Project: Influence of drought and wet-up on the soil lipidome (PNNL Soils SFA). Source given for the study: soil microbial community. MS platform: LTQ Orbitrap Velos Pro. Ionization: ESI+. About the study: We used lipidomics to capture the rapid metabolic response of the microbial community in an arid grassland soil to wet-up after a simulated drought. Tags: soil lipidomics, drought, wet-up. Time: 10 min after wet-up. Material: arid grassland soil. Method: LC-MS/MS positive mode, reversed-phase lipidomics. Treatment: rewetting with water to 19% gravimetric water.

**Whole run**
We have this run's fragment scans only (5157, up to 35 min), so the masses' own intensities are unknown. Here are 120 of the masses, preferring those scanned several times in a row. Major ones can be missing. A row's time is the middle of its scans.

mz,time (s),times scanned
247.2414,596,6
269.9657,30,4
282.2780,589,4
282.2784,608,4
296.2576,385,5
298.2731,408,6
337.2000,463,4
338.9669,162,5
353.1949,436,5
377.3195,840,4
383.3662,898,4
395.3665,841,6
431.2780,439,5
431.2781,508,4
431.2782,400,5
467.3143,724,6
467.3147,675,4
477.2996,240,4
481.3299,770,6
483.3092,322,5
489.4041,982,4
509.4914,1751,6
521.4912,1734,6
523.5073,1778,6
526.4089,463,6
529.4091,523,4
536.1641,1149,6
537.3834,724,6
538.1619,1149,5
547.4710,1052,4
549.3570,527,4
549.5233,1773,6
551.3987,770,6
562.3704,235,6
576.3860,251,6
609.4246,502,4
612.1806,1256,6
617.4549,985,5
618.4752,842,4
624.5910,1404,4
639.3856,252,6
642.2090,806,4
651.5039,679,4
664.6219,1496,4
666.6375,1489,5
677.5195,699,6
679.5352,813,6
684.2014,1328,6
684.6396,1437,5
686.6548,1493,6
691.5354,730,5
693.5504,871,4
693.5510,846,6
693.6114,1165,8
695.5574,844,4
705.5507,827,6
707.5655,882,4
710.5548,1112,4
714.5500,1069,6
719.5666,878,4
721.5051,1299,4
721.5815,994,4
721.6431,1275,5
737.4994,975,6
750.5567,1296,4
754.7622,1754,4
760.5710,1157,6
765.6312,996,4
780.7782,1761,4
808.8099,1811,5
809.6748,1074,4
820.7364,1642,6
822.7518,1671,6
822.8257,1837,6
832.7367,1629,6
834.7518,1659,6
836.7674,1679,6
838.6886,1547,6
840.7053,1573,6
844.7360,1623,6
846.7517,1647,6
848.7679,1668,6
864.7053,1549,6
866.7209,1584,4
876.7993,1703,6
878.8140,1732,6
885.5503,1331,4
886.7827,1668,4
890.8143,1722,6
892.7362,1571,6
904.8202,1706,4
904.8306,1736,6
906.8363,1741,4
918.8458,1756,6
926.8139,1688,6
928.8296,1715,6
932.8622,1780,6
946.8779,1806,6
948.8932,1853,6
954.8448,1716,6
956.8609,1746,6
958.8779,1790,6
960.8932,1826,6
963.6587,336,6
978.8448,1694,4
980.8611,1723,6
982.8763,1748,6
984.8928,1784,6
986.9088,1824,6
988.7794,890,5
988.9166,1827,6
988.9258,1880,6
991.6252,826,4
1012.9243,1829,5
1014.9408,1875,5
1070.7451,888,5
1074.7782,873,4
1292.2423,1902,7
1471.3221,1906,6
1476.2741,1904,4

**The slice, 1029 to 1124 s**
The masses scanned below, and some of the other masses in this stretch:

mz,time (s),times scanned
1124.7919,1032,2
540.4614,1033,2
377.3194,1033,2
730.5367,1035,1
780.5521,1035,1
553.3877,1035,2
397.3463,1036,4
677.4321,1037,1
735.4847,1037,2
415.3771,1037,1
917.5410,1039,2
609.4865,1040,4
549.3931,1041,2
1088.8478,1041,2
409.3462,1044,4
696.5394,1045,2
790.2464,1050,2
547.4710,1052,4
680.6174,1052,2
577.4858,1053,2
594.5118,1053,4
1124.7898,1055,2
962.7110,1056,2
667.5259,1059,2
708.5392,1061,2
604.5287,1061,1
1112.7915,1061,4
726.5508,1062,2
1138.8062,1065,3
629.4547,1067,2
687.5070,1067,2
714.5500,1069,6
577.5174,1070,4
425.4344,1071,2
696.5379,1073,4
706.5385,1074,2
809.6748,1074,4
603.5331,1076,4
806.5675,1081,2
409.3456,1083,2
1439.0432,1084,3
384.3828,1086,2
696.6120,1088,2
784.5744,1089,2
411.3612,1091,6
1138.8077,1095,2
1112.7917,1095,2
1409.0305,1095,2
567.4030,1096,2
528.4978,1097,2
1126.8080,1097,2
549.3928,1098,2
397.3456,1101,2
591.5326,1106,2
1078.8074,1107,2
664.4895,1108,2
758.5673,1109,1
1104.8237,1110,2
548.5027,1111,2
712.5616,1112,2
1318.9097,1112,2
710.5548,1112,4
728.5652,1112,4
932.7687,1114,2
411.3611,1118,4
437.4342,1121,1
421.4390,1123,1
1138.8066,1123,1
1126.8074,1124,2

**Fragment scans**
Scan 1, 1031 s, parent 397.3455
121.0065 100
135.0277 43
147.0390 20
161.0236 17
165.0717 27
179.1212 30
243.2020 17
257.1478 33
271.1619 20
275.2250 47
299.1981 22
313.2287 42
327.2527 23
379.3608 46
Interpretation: Best ion formula, uncertain: C28H45O+. This scan alone may not settle the call. Some main peaks are unassigned, so the spectrum may be mixed.

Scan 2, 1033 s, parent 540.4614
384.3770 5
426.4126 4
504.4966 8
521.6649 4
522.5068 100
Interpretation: The ion is C32H62NO5+. This scan alone may not settle the call. Some main peaks are unassigned, so the spectrum may be mixed.

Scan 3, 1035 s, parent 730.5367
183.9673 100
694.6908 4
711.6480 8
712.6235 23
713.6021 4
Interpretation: Best ion formula, uncertain: C40H77NO8P+. This scan alone may not settle the call. Some main peaks are unassigned, so the spectrum may be mixed.

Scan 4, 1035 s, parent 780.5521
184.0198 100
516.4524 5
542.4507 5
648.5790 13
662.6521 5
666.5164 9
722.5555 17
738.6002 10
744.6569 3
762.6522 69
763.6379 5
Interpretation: Best ion formula, uncertain: C44H79NO8P+.

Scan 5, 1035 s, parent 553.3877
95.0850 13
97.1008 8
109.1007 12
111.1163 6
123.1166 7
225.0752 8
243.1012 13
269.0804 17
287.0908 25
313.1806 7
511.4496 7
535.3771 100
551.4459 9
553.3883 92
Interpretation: Best ion formula, uncertain: C35H53O5+. Estimated probability 0.76.
Peak assignments: 553.3883 = C35H53O5+ (precursor); 535.3771 = C35H51O4+ loss of H2O; 313.1806 = C20H25O3+; 287.0908 = C16H15O5+; 269.0804 = C16H13O4+; 243.1012 = C15H15O3+; 225.0752 = C11H13O5+; 123.1166 = C9H15+; 111.1163 = C8H15+; 109.1007 = C8H13+; 97.1008 = C7H13+; 95.0850 = C7H11+

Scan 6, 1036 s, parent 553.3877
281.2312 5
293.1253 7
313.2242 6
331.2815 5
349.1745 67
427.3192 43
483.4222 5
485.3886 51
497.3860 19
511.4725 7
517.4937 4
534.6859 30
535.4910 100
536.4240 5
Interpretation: Best ion formula, uncertain: C35H53O5+. This scan alone may not settle the call. Some main peaks are unassigned, so the spectrum may be mixed.

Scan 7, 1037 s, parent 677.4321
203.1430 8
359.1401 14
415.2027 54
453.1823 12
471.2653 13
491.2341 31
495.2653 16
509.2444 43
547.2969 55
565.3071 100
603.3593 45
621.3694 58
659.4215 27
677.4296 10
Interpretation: Best ion formula, uncertain: C42H62O5P+. Estimated probability 0.51.
Peak assignments: 677.4296 = C42H62O5P+ (precursor); 659.4215 = C42H60O4P+ loss of H2O; 621.3694 = C38H54O5P+ loss of C4H8; 603.3593 = C38H52O4P+ loss of C4H10O; 565.3071 = C34H46O5P+ loss of C8H16; 547.2969 = C34H44O4P+ loss of C8H18O; 509.2444 = C30H38O5P+ loss of C12H24; 495.2653 = C30H40O4P+ loss of C12H22O; 491.2341 = C30H36O4P+ loss of C12H26O; 471.2653 = C28H40O4P+; 453.1823 = C26H30O5P+; 415.2027 = C24H32O4P+; 359.1401 = C20H24O4P+; 203.1430 = C14H19O+

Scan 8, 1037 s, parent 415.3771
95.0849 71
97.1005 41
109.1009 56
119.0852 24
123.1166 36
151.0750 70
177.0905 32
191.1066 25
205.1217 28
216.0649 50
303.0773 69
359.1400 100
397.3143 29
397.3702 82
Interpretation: C25H51O4+; most likely C25H50O4 as [M+H]+. No structure assigned.

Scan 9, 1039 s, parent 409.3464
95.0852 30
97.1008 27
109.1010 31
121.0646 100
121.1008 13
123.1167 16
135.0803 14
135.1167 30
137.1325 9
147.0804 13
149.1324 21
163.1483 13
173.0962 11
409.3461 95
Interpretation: The ion is C29H45O+. Estimated probability 0.98.
Peak assignments: 409.3461 = C29H45O+ (precursor); 173.0962 = C12H13O+; 163.1483 = C12H19+; 149.1324 = C11H17+; 147.0804 = C10H11O+; 137.1325 = C10H17+; 135.1167 = C10H15+; 135.0803 = C9H11O+; 123.1167 = C9H15+; 121.1008 = C9H13+; 121.0646 = C8H9O+; 109.1010 = C8H13+; 97.1008 = C7H13+; 95.0852 = C7H11+

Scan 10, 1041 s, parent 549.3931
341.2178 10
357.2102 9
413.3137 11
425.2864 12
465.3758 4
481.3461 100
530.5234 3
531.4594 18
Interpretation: Best ion formula, uncertain: C36H53O4+. This scan alone may not settle the call. Estimated probability 0.78.
Peak assignments: 481.3461 = C35H45O+

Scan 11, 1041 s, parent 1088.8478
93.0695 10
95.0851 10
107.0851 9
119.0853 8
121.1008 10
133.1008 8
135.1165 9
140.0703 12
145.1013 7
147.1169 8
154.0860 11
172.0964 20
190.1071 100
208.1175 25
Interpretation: Small ions: 154.0860 C8H12NO2+, 147.1169 C11H15+, 145.1013 C11H13+, 140.0703 C7H10NO2+, 135.1165 C10H15+, 133.1008 C10H13+, 121.1008 C9H13+, 119.0853 C9H11+, 107.0851 C8H11+, 95.0851 C7H11+, 93.0695 C7H9+. No confident formula. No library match.

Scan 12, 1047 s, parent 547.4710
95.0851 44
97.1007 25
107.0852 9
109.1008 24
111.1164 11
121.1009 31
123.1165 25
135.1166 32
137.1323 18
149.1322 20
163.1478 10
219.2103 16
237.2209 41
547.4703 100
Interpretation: The ion is C35H63O4+. Estimated probability 0.97.
Peak assignments: 547.4703 = C35H63O4+ (precursor); 237.2209 = C16H29O+; 219.2103 = C16H27+; 163.1478 = C12H19+; 149.1322 = C11H17+; 137.1323 = C10H17+; 135.1166 = C10H15+; 123.1165 = C9H15+; 121.1009 = C9H13+; 111.1164 = C8H15+; 109.1008 = C8H13+; 107.0852 = C8H11+; 97.1007 = C7H13+; 95.0851 = C7H11+

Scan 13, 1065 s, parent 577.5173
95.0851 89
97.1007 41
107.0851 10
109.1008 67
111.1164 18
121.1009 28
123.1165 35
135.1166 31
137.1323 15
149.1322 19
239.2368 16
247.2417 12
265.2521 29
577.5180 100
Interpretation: The ion is C37H69O4+. Estimated probability 1.00.
Peak assignments: 577.5180 = C37H69O4+ (precursor); 265.2521 = C18H33O+; 247.2417 = C18H31+; 239.2368 = C16H31O+; 149.1322 = C11H17+; 137.1323 = C10H17+; 135.1166 = C10H15+; 123.1165 = C9H15+; 121.1009 = C9H13+; 111.1164 = C8H15+; 109.1008 = C8H13+; 107.0851 = C8H11+; 97.1007 = C7H13+; 95.0851 = C7H11+

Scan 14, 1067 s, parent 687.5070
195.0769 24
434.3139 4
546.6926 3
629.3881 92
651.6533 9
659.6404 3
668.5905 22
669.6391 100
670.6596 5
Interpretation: Likely inorganic or metal-containing ion. Estimated probability 0.65.

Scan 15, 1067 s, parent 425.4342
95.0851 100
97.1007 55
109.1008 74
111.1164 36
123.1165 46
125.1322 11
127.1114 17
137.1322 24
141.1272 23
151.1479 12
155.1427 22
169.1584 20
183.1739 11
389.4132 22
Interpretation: C28H57O2+; most likely C28H56O2 as [M+H]+. No structure assigned. Estimated probability 0.99.
Peak assignments: 389.4132 = C28H53+ loss of 2 H2O; 183.1739 = C12H23O+; 169.1584 = C11H21O+; 155.1427 = C10H19O+; 151.1479 = C11H19+; 141.1272 = C9H17O+; 137.1322 = C10H17+; 127.1114 = C8H15O+; 125.1322 = C9H17+; 123.1165 = C9H15+; 111.1164 = C8H15+; 109.1008 = C8H13+; 97.1007 = C7H13+; 95.0851 = C7H11+

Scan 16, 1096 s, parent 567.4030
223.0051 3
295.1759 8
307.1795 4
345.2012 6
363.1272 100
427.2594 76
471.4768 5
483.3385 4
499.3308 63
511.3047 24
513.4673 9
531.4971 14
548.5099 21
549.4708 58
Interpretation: The ion is C36H55O5+. This scan alone may not settle the call. Some main peaks are unassigned, so the spectrum may be mixed.

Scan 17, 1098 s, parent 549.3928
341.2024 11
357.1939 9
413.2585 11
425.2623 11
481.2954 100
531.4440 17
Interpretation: Best ion formula, uncertain: C36H53O4+. This scan alone may not settle the call. Some main peaks are unassigned, so the spectrum may be mixed.

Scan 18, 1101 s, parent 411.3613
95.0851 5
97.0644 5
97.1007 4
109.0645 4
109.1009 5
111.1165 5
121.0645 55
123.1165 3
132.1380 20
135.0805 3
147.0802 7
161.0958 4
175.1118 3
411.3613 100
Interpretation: C29H47O+; most likely C29H46O as [M+H]+. No structure assigned. Estimated probability 0.85.
Peak assignments: 411.3613 = C29H47O+ (precursor); 175.1118 = C12H15O+; 161.0958 = C11H13O+; 147.0802 = C10H11O+; 135.0805 = C9H11O+; 123.1165 = C9H15+; 121.0645 = C8H9O+; 111.1165 = C8H15+; 109.1009 = C8H13+; 109.0645 = C7H9O+; 97.1007 = C7H13+; 97.0644 = C6H9O+; 95.0851 = C7H11+
Chance of each structure for C29H46O [M+H]+: CCC(CCC(C)C1CCC2C3CC=C4CC(=O)C=CC4(C)C3CCC12C)C(C)C (0.48); 5DFB5B8A-B23B-476A-A16D-E3081D5A7195, CCC(CCC(C)C1CCC2C3CCC4=CC=CC(=O)C4(C)C3CCC12C)C(C)C (0.05); not listed (0.47)

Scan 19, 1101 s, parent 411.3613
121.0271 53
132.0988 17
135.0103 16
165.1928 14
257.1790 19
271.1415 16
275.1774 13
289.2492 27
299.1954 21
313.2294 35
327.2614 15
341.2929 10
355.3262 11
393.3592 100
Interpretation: The ion is C29H47O+. This scan alone may not settle the call. Some main peaks are unassigned, so the spectrum may be mixed.

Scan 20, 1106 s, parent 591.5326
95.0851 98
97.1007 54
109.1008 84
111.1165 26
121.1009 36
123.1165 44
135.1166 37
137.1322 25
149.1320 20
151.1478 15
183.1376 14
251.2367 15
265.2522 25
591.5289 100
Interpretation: Formula candidates: C38H71O4+, score 0.87. Under C38H71O4+: fragment formulas: 265.2522 C18H33O+, 251.2367 C17H31O+, 183.1376 C11H19O2+, 151.1478 C11H19+, 149.1320 C11H17+, 137.1322 C10H17+, 135.1166 C10H15+, 123.1165 C9H15+, 121.1009 C9H13+, 111.1165 C8H15+, 109.1008 C8H13+, 97.1007 C7H13+, 95.0851 C7H11+. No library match.

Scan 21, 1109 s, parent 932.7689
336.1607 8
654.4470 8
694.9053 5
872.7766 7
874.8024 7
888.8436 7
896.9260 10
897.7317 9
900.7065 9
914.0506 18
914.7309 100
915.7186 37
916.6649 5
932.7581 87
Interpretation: Best ion formula, uncertain: C60H102NO6+.
Peak assignments: 932.7581 = C60H102NO6+ (precursor); 914.7309 = C60H98O6+•; 897.7317 = C60H97O5+ loss of H2O + NH3

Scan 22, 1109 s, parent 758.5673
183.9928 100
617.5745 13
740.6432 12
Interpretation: Best ion formula, uncertain: C42H81NO8P+. This scan alone may not settle the call.

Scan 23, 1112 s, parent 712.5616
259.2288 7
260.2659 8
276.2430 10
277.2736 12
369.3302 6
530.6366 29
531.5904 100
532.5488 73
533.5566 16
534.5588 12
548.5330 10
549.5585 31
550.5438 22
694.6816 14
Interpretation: Best ion formula, uncertain: C41H76NO8+. What was isolated is the M+2 isotope of that ion.

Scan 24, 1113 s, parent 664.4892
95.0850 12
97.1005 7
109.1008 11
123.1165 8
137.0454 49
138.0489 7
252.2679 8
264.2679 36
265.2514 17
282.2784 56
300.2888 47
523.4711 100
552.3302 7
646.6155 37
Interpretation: Fragments are those of a phosphatidylethanolamine. Mass fits PE 30:0, C35H70NO8P, as [M+H]+. Sum composition; the individual chains are not resolved.
Peak assignments: 523.4711 = C33H63O4+ loss of C2H8NO4P; 300.2888 = C18H38NO2+; 282.2784 = C18H36NO+; 265.2514 = C18H33O+; 264.2679 = C18H34N+; 252.2679 = C17H34N+; 123.1165 = C9H15+; 109.1008 = C8H13+; 97.1005 = C7H13+; 95.0850 = C7H11+

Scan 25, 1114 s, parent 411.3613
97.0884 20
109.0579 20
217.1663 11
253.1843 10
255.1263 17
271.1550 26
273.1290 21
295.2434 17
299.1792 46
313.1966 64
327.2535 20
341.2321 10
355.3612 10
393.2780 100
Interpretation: The ion is C29H47O+. This scan alone may not settle the call. Some main peaks are unassigned, so the spectrum may be mixed.

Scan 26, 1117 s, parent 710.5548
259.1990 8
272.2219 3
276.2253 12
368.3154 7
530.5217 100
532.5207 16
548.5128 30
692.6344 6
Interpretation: Best ion formula, uncertain: C41H76NO8+. This scan alone may not settle the call.

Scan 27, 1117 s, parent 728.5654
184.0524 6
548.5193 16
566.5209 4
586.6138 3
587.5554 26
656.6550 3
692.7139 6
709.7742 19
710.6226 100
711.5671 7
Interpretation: Best ion formula, uncertain: C41H78NO9+. This scan alone may not settle the call. Some main peaks are unassigned, so the spectrum may be mixed.

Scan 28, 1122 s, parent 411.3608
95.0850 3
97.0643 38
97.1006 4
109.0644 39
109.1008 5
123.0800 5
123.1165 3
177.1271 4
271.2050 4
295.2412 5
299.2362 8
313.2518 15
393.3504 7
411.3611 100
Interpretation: C29H47O+; most likely C29H46O as [M+H]+. No structure assigned. Estimated probability 0.95.
Peak assignments: 411.3611 = C29H47O+ (precursor); 393.3504 = C29H45+ loss of H2O; 313.2518 = C22H33O+ loss of C7H14; 299.2362 = C21H31O+ loss of C8H16; 295.2412 = C22H31+ loss of C7H16O; 271.2050 = C19H27O+ loss of C10H20; 177.1271 = C12H17O+; 123.1165 = C9H15+; 123.0800 = C8H11O+; 109.1008 = C8H13+; 109.0644 = C7H9O+; 97.1006 = C7H13+; 97.0643 = C6H9O+; 95.0850 = C7H11+
Chance of each structure for C29H46O [M+H]+: Stigmasta-4,22-dien-3-one, CCC(C=CC(C)C1CCC2C3CCC4=CC(=O)CCC4(C)C3CCC12C)C(C)C (0.21); C=C(CCC(C)C1CCC2C3CCC4=CC(=O)CCC4(C)C3CCC12C)C(C)CC (0.03); not listed (0.76)

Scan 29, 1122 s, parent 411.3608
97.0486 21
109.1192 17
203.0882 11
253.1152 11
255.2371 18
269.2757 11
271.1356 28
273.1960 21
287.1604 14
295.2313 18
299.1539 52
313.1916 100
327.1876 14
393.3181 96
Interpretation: The ion is C29H47O+. This scan alone may not settle the call. Some main peaks are unassigned, so the spectrum may be mixed.

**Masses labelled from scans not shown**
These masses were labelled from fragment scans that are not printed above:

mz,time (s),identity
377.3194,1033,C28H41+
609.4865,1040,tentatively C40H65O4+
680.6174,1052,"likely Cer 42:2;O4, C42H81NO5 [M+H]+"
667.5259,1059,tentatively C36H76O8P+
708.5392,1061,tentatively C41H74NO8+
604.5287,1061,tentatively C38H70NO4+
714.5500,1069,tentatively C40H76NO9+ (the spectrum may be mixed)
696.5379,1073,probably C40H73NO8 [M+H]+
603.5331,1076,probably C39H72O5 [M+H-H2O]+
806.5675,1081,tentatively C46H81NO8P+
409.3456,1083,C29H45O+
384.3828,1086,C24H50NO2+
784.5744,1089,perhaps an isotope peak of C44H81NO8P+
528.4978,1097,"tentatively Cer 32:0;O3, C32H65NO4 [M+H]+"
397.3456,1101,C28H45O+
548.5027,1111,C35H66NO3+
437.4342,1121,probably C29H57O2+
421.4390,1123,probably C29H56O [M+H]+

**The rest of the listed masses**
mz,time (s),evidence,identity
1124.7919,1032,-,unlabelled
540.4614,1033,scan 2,probably C32H62NO5+ (the spectrum may be mixed)
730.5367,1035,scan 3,tentatively C40H77NO8P+ (the spectrum may be mixed)
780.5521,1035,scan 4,tentatively C44H79NO8P+
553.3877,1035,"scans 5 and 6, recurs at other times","tentatively C35H53O5+ (perhaps background, or a peak's tail)"
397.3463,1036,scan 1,tentatively C28H45O+ (the spectrum may be mixed)
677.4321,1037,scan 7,tentatively C42H62O5P+
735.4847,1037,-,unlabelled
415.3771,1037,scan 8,probably C25H50O4 [M+H]+
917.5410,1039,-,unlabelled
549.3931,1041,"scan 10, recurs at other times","tentatively C36H53O4+ (perhaps background, or a peak's tail)"
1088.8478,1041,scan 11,unlabelled
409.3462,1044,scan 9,C29H45O+
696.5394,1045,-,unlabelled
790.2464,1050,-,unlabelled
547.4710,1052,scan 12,C35H63O4+
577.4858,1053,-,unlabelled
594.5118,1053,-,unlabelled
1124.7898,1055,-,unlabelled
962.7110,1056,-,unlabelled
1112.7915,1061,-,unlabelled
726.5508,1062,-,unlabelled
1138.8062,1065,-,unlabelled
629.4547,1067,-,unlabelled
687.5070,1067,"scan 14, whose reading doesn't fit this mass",unlabelled
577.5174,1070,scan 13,C37H69O4+
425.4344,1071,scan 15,probably C28H56O2 [M+H]+
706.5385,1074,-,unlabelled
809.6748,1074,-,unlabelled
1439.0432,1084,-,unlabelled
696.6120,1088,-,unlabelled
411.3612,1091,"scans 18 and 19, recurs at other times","probably C29H46O [M+H]+ (perhaps background, or a peak's tail)"
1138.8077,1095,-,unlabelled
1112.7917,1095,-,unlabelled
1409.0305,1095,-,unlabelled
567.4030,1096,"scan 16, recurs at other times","probably C36H55O5+ (the spectrum may be mixed) (perhaps background, or a peak's tail)"
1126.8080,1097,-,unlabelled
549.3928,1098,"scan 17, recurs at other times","tentatively C36H53O4+ (the spectrum may be mixed) (perhaps background, or a peak's tail)"
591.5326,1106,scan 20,unlabelled
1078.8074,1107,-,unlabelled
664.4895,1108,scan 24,"PE 30:0, C35H70NO8P [M+H]+"
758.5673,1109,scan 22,tentatively C42H81NO8P+
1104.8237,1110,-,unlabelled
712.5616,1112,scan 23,perhaps an isotope peak of C41H76NO8+
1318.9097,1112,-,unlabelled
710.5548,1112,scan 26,tentatively C41H76NO8+
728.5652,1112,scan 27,tentatively C41H78NO9+ (the spectrum may be mixed)
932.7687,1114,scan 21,tentatively C60H102NO6+
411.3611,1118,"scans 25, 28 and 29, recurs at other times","probably C29H46O [M+H]+ (perhaps background, or a peak's tail)"
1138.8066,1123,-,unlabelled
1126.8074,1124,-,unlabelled